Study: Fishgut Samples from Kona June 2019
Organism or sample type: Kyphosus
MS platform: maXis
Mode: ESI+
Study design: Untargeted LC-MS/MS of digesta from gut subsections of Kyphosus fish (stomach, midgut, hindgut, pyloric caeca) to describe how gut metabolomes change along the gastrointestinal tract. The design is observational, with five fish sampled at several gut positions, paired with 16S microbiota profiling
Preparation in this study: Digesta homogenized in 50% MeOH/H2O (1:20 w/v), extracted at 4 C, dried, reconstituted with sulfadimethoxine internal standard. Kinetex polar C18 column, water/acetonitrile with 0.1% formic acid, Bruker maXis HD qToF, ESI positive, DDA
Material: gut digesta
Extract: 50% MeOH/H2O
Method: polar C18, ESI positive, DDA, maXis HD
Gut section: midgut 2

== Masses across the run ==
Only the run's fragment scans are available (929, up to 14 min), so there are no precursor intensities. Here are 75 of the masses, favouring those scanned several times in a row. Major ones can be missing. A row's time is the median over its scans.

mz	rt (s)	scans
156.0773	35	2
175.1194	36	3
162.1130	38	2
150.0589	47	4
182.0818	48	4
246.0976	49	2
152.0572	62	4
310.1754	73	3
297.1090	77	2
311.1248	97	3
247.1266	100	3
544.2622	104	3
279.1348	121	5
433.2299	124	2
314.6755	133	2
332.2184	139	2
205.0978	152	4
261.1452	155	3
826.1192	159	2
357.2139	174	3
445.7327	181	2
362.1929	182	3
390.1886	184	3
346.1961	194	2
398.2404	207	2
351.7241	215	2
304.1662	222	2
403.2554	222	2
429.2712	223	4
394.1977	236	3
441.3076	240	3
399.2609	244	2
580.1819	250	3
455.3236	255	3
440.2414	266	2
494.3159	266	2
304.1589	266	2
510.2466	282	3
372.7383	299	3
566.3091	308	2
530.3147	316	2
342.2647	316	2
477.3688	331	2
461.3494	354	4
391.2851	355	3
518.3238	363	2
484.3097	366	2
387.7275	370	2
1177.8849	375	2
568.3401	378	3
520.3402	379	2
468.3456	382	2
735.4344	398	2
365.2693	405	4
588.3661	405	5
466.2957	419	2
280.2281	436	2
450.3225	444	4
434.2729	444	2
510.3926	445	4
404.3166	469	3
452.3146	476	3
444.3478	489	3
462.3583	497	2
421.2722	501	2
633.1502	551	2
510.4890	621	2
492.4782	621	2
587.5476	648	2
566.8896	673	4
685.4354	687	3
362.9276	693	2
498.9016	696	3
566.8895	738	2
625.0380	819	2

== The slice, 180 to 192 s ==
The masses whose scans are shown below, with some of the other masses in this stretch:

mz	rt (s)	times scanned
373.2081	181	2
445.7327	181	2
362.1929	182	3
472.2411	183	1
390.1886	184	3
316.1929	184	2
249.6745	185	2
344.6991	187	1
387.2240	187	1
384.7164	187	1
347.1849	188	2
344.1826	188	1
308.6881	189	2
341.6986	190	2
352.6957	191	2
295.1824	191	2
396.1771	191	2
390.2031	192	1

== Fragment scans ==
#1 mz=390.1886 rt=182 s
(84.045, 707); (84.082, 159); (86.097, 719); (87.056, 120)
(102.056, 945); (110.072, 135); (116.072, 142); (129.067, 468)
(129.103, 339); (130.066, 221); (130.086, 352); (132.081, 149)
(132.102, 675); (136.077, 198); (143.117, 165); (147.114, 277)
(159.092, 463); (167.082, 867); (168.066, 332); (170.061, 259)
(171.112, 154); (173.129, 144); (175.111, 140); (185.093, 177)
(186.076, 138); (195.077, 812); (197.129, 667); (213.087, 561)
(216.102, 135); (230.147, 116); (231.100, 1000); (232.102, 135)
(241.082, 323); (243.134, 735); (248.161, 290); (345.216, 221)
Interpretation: Tentatively Glu-Glu-Ile, CCC(C)C(NC(=O)C(CCC(=O)O)NC(=O)C(N)CCC(=O)O)C(=O)O or a related isomer (C16H27N3O8, [M+H]+). Estimated probability 0.51.

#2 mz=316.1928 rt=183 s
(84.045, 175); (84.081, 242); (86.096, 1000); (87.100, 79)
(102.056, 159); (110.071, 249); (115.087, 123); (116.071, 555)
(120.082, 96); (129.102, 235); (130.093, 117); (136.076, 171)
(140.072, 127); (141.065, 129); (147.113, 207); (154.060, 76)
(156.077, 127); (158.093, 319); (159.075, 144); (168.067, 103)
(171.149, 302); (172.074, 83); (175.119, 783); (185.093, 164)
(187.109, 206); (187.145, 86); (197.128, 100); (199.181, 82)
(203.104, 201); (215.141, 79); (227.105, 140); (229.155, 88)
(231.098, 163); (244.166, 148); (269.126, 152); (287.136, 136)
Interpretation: Low-mass fragments fit 116.071 C5H10NO2+, 110.071 C5H8N3+, 86.096 C5H12N+, 84.081 C5H10N+, 84.045 C4H6NO+. Formula: undetermined. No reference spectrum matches.

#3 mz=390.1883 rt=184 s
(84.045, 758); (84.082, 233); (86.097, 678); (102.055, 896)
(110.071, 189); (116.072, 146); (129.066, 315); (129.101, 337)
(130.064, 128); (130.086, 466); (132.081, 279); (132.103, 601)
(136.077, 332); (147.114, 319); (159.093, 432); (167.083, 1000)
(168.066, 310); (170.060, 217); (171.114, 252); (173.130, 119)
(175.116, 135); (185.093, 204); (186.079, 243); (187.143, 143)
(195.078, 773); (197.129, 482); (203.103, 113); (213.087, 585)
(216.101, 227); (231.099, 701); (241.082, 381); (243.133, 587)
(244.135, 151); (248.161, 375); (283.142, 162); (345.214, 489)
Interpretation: Tentatively Glu-Glu-Ile, CCC(C)C(NC(=O)C(CCC(=O)O)NC(=O)C(N)CCC(=O)O)C(=O)O or a related isomer (C16H27N3O8, [M+H]+). Estimated probability 0.51.

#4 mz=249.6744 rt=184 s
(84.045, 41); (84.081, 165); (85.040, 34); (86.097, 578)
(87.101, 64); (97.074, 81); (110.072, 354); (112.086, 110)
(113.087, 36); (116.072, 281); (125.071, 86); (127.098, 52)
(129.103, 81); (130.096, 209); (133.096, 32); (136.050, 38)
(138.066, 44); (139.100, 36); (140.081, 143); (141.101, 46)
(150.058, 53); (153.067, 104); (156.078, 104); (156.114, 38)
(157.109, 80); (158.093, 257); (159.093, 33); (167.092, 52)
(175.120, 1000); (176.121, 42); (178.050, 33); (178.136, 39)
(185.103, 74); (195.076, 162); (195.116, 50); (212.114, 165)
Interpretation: Formula: undetermined. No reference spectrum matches.

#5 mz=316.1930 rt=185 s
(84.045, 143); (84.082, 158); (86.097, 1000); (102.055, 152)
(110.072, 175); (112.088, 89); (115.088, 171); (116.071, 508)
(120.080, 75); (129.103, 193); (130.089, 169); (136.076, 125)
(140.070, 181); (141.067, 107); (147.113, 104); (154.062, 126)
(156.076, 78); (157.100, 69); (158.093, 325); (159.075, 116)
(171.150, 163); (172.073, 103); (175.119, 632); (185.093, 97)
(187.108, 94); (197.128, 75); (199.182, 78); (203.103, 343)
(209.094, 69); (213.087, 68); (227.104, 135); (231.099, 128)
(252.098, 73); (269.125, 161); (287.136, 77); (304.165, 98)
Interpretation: Low-mass fragments fit 171.150 C9H19N2O+, 116.071 C5H10NO2+, 115.088 C5H11N2O+, 86.097 C5H12N+, 84.082 C5H10N+. Formula: undetermined. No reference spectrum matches.

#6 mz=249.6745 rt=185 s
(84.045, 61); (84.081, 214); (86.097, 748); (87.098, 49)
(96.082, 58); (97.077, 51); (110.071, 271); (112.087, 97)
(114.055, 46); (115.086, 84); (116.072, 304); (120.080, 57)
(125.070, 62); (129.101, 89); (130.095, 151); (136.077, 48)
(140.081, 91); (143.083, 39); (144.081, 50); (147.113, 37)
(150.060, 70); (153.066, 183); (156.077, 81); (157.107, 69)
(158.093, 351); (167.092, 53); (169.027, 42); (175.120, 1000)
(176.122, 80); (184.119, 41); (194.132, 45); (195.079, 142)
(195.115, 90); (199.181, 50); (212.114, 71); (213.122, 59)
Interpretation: Formula: undetermined. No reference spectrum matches.

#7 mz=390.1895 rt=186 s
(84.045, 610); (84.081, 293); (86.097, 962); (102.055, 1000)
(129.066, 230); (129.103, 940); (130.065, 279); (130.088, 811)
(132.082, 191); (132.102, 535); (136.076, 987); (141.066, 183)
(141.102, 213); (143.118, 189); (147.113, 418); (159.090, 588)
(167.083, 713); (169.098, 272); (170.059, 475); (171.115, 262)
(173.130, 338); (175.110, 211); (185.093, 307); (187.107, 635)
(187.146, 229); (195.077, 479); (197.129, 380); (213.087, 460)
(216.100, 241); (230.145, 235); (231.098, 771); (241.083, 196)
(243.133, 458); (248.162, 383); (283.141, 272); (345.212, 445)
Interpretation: Tentatively Glu-Glu-Ile, CCC(C)C(NC(=O)C(CCC(=O)O)NC(=O)C(N)CCC(=O)O)C(=O)O or a related isomer (C16H27N3O8, [M+H]+). This scan alone may not settle the call. Estimated probability 0.51.

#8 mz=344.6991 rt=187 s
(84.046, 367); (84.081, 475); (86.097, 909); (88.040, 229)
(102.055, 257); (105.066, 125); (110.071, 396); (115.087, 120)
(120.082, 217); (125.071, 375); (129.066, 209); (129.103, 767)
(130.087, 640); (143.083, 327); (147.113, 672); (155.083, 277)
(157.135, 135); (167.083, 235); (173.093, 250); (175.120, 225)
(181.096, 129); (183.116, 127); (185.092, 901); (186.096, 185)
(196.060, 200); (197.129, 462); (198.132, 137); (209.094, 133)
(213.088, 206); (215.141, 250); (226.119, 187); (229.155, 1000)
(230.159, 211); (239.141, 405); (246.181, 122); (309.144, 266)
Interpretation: Low-mass fragments fit 130.087 C6H12NO2+, 129.103 C6H13N2O+, 125.071 C6H9N2O+, 86.097 C5H12N+, 84.081 C5H10N+. Formula: undetermined. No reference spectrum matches.

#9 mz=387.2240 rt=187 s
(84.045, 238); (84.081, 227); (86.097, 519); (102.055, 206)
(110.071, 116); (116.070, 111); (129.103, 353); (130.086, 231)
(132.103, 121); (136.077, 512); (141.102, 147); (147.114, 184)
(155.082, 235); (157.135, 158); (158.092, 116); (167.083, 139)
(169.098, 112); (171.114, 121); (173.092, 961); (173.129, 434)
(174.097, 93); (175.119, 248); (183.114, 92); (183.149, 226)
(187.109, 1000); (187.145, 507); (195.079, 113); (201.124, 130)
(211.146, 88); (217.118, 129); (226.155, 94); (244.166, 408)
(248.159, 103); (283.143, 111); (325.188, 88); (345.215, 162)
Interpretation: Losses from the precursor: C2H2O to 345.215. Best ion formula, uncertain: C17H31N4O6+. Estimated probability 0.80.

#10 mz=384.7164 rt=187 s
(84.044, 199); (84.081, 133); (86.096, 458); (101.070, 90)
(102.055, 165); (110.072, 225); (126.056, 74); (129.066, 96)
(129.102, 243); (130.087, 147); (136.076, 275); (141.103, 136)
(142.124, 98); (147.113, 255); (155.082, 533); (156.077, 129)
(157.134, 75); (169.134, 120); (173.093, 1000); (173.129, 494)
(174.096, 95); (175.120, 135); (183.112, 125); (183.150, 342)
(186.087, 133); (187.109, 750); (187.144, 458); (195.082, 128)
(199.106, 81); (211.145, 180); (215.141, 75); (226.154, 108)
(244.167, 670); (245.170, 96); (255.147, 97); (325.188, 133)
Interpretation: Low-mass fragments fit 173.129 C8H17N2O2+, 147.113 C6H15N2O2+, 102.055 C4H8NO2+, 86.096 C5H12N+, 84.044 C4H6NO+. Formula: undetermined. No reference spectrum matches.

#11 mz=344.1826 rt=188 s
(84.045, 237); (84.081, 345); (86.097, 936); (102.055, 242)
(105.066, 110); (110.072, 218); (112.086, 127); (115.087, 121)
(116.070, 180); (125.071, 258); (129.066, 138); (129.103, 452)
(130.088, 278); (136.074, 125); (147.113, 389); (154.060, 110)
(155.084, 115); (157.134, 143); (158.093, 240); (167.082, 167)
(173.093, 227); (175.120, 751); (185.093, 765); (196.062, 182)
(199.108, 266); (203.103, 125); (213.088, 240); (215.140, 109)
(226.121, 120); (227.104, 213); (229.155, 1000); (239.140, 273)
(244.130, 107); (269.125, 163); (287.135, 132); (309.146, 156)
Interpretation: Losses from the precursor: H2O + NH3 to 309.146, C5H7NO3 to 215.140. Best ion formula, uncertain: C15H26N3O6+. Estimated probability 0.77.
Structure candidates for C15H25N3O6 [M+H]+, most likely first: Asp-Pro-Ile, CCC(C)C(NC(=O)C1CCCN1C(=O)C(N)CC(=O)O)C(=O)O: 16%; Asp-Pro-Leu, CC(C)CC(NC(=O)C1CCCN1C(=O)C(N)CC(=O)O)C(=O)O: 3%; other: 81%

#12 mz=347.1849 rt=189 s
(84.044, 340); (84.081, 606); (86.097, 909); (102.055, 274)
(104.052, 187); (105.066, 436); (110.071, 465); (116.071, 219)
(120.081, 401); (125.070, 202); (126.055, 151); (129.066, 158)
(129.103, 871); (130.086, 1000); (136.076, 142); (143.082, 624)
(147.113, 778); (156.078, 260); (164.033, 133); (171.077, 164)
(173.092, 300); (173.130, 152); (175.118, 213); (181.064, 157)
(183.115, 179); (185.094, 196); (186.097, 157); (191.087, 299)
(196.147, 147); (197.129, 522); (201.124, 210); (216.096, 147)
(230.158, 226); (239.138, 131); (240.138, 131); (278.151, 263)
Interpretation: Low-mass fragments fit 147.113 C6H15N2O2+, 129.103 C6H13N2O+, 105.066 C3H9N2O2+, 86.097 C5H12N+, 84.081 C5H10N+. Formula: undetermined. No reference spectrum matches.

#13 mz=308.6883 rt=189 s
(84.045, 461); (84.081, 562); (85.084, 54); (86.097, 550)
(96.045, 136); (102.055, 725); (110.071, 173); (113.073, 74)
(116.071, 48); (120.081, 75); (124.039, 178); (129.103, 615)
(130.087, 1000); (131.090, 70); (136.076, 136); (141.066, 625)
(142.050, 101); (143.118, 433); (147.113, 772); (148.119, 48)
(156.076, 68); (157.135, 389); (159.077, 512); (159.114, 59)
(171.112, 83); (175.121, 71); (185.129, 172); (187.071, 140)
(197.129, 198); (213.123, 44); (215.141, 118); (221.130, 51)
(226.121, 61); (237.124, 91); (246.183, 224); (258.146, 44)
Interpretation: Low-mass fragments fit 102.055 C4H8NO2+, 96.045 C5H6NO+, 86.097 C5H12N+, 84.081 C5H10N+, 84.045 C4H6NO+. Formula: undetermined. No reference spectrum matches.

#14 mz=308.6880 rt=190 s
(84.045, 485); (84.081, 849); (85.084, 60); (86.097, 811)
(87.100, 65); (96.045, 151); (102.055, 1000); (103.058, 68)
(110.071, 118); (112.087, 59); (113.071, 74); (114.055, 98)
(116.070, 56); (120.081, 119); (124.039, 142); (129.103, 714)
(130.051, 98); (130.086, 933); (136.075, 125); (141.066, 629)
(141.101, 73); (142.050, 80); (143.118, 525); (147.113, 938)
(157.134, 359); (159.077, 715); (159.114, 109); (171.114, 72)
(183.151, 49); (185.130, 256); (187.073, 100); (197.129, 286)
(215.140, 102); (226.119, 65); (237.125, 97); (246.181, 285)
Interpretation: Low-mass fragments fit 102.055 C4H8NO2+, 96.045 C5H6NO+, 86.097 C5H12N+, 84.081 C5H10N+, 84.045 C4H6NO+. Formula: undetermined. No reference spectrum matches.

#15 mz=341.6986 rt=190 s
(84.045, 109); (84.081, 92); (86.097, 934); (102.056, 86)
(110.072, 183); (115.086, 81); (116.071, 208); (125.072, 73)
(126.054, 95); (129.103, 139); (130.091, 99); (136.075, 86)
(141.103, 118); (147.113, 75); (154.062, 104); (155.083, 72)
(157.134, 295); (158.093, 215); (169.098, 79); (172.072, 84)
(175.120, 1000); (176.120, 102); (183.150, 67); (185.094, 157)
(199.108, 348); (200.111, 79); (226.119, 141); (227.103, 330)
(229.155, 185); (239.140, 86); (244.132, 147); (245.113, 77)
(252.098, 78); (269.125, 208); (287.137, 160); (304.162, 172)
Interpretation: Low-mass fragments fit 141.103 C7H13N2O+, 129.103 C6H13N2O+, 116.071 C5H10NO2+, 86.097 C5H12N+, 84.045 C4H6NO+. Formula: undetermined. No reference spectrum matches.

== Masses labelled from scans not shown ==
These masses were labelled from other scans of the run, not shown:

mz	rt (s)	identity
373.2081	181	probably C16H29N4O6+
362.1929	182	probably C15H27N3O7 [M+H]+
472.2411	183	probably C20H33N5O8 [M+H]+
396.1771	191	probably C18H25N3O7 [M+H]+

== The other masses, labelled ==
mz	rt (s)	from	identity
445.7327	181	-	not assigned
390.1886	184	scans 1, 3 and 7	tentatively Glu-Glu-Ile or an isomer, C16H27N3O8 [M+H]+
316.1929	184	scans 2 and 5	not assigned
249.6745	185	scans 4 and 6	not assigned
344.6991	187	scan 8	not assigned
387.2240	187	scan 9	tentatively C17H31N4O6+
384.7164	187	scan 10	not assigned
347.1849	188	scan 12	not assigned
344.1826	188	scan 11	tentatively C15H26N3O6+
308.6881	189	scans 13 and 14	not assigned
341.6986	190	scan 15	not assigned
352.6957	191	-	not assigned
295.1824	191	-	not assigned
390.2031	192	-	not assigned